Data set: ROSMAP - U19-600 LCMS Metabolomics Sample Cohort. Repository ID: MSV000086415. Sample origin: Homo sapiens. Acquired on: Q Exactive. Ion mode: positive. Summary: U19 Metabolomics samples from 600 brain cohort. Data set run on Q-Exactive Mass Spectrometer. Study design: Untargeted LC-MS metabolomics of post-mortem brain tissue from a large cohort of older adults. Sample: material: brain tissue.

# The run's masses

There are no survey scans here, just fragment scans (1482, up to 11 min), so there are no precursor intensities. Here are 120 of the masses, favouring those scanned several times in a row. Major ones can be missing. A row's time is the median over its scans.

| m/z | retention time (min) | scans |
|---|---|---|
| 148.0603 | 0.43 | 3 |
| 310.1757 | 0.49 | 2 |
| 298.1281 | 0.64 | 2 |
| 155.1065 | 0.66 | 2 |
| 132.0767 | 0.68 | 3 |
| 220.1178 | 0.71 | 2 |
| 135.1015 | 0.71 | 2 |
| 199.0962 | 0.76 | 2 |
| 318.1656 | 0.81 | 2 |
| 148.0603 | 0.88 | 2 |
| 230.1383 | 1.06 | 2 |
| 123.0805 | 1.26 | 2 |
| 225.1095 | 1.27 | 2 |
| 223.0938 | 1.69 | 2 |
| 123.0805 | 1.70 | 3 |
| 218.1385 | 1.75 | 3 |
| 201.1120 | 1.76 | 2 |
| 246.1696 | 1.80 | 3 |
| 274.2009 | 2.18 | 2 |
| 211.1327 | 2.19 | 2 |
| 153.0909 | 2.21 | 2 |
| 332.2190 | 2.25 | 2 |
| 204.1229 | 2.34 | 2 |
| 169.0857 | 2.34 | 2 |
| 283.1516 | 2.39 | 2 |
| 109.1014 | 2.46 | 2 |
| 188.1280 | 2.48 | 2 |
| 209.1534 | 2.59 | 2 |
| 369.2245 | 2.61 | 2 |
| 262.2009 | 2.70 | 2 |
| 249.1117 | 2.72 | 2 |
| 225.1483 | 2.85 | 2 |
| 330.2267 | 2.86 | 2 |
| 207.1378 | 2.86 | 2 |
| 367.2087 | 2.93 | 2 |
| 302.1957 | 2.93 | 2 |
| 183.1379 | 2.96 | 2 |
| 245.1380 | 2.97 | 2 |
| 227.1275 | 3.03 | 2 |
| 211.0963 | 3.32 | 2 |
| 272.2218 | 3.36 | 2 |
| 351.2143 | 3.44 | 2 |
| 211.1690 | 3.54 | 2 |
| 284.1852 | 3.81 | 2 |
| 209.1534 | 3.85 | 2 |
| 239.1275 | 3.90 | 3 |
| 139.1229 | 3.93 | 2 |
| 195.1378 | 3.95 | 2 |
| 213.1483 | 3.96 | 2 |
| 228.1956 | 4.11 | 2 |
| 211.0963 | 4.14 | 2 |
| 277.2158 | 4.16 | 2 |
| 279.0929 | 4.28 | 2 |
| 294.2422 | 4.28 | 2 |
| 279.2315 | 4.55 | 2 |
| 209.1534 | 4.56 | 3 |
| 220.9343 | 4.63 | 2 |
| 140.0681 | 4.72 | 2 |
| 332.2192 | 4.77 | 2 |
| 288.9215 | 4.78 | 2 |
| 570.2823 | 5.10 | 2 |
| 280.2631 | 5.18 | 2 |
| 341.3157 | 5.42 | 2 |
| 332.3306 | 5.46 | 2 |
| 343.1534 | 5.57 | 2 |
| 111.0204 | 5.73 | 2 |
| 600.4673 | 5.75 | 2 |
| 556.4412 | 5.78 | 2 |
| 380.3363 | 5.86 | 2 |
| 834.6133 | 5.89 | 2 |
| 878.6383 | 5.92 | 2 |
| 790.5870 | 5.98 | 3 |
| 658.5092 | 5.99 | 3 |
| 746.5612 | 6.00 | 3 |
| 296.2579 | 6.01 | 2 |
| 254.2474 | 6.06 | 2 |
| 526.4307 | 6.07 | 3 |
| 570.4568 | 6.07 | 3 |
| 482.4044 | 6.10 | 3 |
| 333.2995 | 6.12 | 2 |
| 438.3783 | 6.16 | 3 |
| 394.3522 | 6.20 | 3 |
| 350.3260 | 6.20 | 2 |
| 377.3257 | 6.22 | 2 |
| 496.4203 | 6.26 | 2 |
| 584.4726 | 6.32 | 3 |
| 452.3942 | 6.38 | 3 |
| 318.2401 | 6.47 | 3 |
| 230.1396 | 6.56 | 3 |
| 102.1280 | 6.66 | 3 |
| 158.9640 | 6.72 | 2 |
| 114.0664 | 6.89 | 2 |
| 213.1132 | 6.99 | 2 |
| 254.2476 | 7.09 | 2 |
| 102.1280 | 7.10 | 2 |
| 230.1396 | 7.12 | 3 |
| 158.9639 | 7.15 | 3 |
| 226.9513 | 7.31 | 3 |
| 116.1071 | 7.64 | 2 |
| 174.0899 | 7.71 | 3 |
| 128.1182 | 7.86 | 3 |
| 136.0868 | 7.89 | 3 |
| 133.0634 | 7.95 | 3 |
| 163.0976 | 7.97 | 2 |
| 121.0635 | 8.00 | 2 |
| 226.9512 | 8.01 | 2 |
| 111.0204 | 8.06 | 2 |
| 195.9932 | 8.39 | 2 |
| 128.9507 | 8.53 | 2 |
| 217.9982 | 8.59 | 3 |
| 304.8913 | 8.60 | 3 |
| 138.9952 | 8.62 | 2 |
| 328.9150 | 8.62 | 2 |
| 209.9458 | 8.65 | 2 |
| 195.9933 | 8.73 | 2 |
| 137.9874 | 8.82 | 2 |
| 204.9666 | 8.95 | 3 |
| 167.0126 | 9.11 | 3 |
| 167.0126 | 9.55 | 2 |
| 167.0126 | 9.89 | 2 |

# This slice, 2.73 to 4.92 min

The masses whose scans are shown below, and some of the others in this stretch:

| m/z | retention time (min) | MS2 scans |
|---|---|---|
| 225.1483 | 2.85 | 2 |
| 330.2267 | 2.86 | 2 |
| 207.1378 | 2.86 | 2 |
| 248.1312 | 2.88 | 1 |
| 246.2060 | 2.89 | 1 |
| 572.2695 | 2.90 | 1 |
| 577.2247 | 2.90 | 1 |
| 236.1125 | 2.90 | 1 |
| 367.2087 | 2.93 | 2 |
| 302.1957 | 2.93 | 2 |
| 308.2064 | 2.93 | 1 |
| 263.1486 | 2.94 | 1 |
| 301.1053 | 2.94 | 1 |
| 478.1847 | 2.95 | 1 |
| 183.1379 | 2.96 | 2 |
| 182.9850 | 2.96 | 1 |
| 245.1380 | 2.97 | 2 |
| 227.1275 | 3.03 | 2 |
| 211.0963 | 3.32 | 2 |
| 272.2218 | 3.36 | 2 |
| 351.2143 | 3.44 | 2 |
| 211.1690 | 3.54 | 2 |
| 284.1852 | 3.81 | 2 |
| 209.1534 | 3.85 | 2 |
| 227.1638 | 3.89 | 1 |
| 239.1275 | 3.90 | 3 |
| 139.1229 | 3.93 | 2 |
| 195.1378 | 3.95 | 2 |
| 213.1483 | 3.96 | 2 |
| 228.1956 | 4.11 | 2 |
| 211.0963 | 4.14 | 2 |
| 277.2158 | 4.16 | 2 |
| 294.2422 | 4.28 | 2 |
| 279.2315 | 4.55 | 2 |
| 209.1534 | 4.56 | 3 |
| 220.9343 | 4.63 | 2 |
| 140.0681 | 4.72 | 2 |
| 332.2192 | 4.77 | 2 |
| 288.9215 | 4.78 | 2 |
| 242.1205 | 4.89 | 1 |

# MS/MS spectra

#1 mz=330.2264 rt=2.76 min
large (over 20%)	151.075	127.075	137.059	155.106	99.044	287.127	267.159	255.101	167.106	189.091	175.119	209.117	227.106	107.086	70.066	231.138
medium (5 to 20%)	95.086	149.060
Best ion formula, uncertain: C17H32NO5+. A better scan would help confirm this.
Annotated peaks: 95.086 C7H11+; 99.044 C5H7O2+; 107.086 C8H11+; 127.075 C7H11O2+; 137.059 C8H9O2+; 149.060 C9H9O2+; 151.075 C9H11O2+; 155.106 C9H15O2+ (C8H17NO3 lost); 167.106 C10H15O2+ (C7H17NO3 lost); 231.138 C15H19O2+; 267.159 C15H23O4+

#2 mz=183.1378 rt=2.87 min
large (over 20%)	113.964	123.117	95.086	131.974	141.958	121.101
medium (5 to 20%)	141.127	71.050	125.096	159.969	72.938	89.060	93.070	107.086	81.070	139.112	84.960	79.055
Likely formula C11H18O2 ([M+H]+, ion C11H19O2+). Some main peaks are unassigned, so the spectrum may be mixed.

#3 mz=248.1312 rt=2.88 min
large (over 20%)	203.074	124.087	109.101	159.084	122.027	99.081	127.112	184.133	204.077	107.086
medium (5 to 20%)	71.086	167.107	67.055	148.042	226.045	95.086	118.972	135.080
Best ion formula, uncertain: C11H22NO3S+. The call may need more than this one scan.
Ranked candidates for C11H21NO3S [M+H]+: 11% CCCCCC(=O)CCSCC(N)C(=O)O (in silico); 89% something else
Annotated peaks: 67.055 C5H7+ (C6H15NO3S lost); 71.086 C5H11+ (C6H11NO3S lost); 95.086 C7H11+ (C4H11NO3S lost); 99.081 C6H11O+ (C5H11NO2S lost); 107.086 C8H11+; 109.101 C8H13+ (C3H9NO3S lost); 122.027 C3H8NO2S+ (C8H14O lost); 127.112 C8H15O+ (C3H7NO2S lost); 135.080 C9H11O+; 148.042 C5H10NO2S+ (C6H12O lost); 159.084 C8H15OS+ (C3H7NO2 lost); 167.107 C10H15O2+; 184.133 C10H18NO2+ (CH4OS lost); 203.074 C9H15O3S+ (C2H7N lost)

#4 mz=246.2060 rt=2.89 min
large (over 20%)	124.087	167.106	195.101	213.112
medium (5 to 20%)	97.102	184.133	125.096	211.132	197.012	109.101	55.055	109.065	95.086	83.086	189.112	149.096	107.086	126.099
Best ion formula, uncertain: C13H28NO3+.

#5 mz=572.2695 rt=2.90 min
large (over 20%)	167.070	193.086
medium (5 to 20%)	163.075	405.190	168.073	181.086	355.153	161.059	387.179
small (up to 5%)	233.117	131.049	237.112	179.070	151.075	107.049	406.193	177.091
[M+NH4]+ of C27H38O12; a weak lead is Ssioriside, COc1cc(CC(CO)C(COC2OCC(O)C(O)C2O)Cc2cc(OC)c(O)c(OC)c2)cc(OC)c1O or something close to it. Likely class: Lignan glycosides.
Annotated peaks: 131.049 C9H7O+; 161.059 C10H9O2+; 163.075 C10H11O2+; 167.070 C9H11O3+; 181.086 C10H13O3+; 193.086 C11H13O3+; 233.117 C14H17O3+

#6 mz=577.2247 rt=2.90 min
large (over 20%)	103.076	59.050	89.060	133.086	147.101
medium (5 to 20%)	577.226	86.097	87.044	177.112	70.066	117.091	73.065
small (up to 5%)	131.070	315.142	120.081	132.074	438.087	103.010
Appears at about the same time as scan 5, and together they fit one molecule, C27H38O12, as [M+NH4]+ there and [M+Na]+ here. [M+Na]+ of C27H38O12; a weak lead is Ssioriside, COc1cc(CC(CO)C(COC2OCC(O)C(O)C2O)Cc2cc(OC)c(O)c(OC)c2)cc(OC)c1O or something close to it. Likely class: Lignan glycosides. Another ion of the same compound would help confirm this.
Annotated peaks: 59.050 C3H7O+; 73.065 C4H9O+; 87.044 C4H7O2+; 89.060 C4H9O2+; 103.076 C5H11O2+; 117.091 C6H13O2+; 131.070 C6H11O3+; 133.086 C6H13O3+; 147.101 C7H15O3+; 177.112 C8H17O4+; 315.142 C13H24NaO7+; 577.226 precursor

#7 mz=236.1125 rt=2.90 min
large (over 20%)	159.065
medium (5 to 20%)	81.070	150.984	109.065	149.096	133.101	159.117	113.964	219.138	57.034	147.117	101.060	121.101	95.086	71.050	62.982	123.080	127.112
Best ion formula, uncertain: C9H18NO6+.
Ranked candidates for C9H14O6 [M+NH4]+: 26% triacetin, CC(=O)OCC(COC(C)=O)OC(C)=O; 74% something else
Annotated peaks: 57.034 C3H5O+ (C6H13NO5 lost); 71.050 C4H7O+ (C5H11NO5 lost); 81.070 C6H9+ (C3H9NO6 lost); 95.086 C7H11+ (C2H7NO6 lost); 101.060 C5H9O2+ (C4H9NO4 lost); 109.065 C7H9O+; 123.080 C8H11O+; 127.112 C8H15O+ (CH3NO5 lost); 159.065 C7H11O4+ (C2H7NO2 lost)

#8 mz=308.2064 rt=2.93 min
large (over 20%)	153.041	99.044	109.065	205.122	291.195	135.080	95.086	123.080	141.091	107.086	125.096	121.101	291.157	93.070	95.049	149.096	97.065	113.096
Likely formula C14H26O6 ([M+NH4]+, ion C14H30NO6+). A better scan would help confirm this.
Annotated peaks: 93.070 C7H9+; 95.049 C6H7O+; 95.086 C7H11+; 97.065 C6H9O+; 99.044 C5H7O2+; 107.086 C8H11+; 109.065 C7H9O+; 113.096 C7H13O+ (C7H17NO5 lost); 121.101 C9H13+; 123.080 C8H11O+; 125.096 C8H13O+; 135.080 C9H11O+; 141.091 C8H13O2+; 149.096 C10H13O+; 205.122 C13H17O2+

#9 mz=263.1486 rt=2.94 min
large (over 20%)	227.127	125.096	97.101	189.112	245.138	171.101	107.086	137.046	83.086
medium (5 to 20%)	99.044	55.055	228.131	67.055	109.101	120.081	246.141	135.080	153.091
[M+H]+ of C12H22O6. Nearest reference: MG 9:1;O2; the fit is partial. Belongs to monoacylglycerol.
Annotated peaks: 55.055 C4H7+; 67.055 C5H7+ (C7H16O6 lost); 83.086 C6H11+ (C6H12O6 lost); 97.101 C7H13+ (C5H10O6 lost); 107.086 C8H11+; 109.101 C8H13+ (C4H10O6 lost); 125.096 C8H13O+ (C4H10O5 lost); 135.080 C9H11O+; 153.091 C9H13O2+; 171.101 C9H15O3+ (C3H8O3 lost); 189.112 C9H17O4+ (C3H6O2 lost); 227.127 C12H19O4+ (2 H2O lost); 245.138 C12H21O5+ (H2O lost)

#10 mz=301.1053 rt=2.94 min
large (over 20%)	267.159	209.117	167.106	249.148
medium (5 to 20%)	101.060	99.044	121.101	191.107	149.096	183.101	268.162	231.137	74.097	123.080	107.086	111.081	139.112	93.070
Comes out with scan 9, and together they fit one molecule, C12H22O6, as [M+H]+ there and [M+K]+ here. Without that clue: Small ions: 149.096 C10H13O+, 139.112 C9H15O+, 123.080 C8H11O+, 121.101 C9H13+, 111.081 C7H11O+, 107.086 C8H11+, 101.060 C5H9O2+, 99.044 C5H7O2+, 93.070 C7H9+, 74.097 C4H12N+. Formula: undetermined. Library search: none.

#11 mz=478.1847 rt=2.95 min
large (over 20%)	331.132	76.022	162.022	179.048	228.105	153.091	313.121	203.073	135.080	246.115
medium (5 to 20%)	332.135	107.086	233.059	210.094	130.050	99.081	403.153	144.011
Likely formula C19H31N3O9S ([M+H]+, ion C19H32N3O9S+). Likely class: Carboxylic acids and derivatives.
Ranked candidates for C19H31N3O9S [M+H]+: 5% CCCCCC(=O)C(CC(=O)O)SCC(NC(=O)CCC(N)C(=O)O)C(=O)NCC(=O)O (in silico); 4% NC(CCC(=O)NC(CSC1CC(=O)OC1CCCCCO)C(=O)NCC(=O)O)C(=O)O (in silico); 3% CCCCCC(=O)CC(SCC(NC(=O)CCC(N)C(=O)O)C(=O)NCC(=O)O)C(=O)O (in silico); 88% something else
Annotated peaks: 76.022 C2H6NS+; 99.081 C6H11O+; 107.086 C8H11+; 130.050 C5H8NO3+; 135.080 C9H11O+; 144.011 C5H6NO2S+; 153.091 C9H13O2+; 162.022 C5H8NO3S+; 179.048 C5H11N2O3S+; 203.073 C9H15O3S+; 210.094 C11H16NOS+; 228.105 C11H18NO2S+; 403.153 C17H27N2O7S+ (C2H5NO2 lost)

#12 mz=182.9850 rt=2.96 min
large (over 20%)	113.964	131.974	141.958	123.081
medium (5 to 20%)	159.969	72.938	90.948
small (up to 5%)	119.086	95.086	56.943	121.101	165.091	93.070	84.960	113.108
Likely inorganic or metal-containing ion.

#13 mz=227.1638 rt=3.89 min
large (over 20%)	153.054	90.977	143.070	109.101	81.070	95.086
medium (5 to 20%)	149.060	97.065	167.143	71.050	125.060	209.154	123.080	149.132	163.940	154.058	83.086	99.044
Composition C13H23O3+; not identified further. Some main peaks are unassigned, so the spectrum may be mixed.

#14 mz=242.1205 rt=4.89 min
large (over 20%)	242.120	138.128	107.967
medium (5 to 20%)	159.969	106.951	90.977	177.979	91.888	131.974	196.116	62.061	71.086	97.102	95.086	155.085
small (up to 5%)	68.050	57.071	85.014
Mass differences fit CH2O2 to 196.116. Small ions: 138.128 C9H16N+, 97.102 C7H13+, 95.086 C7H11+, 68.050 C4H6N+. Formula: undetermined. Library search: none.

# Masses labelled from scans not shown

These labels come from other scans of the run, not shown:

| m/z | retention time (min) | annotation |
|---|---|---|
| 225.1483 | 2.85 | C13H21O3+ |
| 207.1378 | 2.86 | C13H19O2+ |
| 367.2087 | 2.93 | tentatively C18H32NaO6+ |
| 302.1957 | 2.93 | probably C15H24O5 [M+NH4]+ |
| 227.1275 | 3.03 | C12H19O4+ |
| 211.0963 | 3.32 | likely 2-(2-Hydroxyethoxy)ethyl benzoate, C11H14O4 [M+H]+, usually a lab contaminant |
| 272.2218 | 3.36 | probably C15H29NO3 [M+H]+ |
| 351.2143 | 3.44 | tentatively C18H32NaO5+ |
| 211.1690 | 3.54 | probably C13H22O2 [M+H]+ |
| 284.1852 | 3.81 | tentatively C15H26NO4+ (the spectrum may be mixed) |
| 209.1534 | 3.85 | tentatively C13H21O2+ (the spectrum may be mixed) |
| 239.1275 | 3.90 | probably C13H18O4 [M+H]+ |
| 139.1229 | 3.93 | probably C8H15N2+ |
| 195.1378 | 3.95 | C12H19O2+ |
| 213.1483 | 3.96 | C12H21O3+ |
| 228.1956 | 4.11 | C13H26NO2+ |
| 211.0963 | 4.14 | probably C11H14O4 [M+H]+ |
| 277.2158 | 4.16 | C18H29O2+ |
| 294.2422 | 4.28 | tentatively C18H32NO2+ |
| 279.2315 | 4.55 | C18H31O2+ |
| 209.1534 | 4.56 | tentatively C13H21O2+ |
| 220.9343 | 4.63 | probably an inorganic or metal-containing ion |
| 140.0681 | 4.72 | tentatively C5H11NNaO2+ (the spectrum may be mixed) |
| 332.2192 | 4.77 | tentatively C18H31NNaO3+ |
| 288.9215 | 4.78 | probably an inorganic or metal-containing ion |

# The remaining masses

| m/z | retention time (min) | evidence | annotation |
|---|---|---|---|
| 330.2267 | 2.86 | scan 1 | tentatively C17H32NO5+ |
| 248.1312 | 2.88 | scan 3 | tentatively C11H22NO3S+ |
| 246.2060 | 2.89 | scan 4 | tentatively C13H28NO3+ |
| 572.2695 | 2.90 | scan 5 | tentatively Ssioriside or an isomer, C27H38O12 [M+NH4]+ |
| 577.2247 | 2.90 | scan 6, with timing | probably [M+Na]+ of the molecule that gives 572.2695 (tentatively Ssioriside or an isomer) |
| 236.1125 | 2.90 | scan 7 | tentatively C9H18NO6+ |
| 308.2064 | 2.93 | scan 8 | probably C14H26O6 [M+NH4]+ |
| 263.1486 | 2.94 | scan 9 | tentatively MG 9:1;O2 or an isomer, C12H22O6 [M+H]+ |
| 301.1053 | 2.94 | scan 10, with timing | probably [M+K]+ of the molecule that gives 263.1486 (tentatively MG 9:1;O2 or an isomer) |
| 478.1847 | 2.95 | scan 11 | probably C19H31N3O9S [M+H]+ |
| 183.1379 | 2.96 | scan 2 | probably C11H18O2 [M+H]+ (the spectrum may be mixed) |
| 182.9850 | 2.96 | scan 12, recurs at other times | probably an inorganic or metal-containing ion (perhaps background, or a peak's tail) |
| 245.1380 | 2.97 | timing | probably [M+H-H2O]+ of the molecule that gives 263.1486 (tentatively MG 9:1;O2 or an isomer) |
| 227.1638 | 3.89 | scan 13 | probably C13H23O3+ (the spectrum may be mixed) |
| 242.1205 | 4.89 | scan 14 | unlabelled |

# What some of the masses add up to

- At 2.90 min, 2 masses probably come from one molecule, tentatively Ssioriside or an isomer (C27H38O12): 572.2695 [M+NH4]+ and 577.2247 [M+Na]+.
- At 2.94 min, 3 masses probably come from one molecule, tentatively MG 9:1;O2 or an isomer (C12H22O6): 263.1486 [M+H]+, 301.1053 [M+K]+ and 245.1380 [M+H-H2O]+.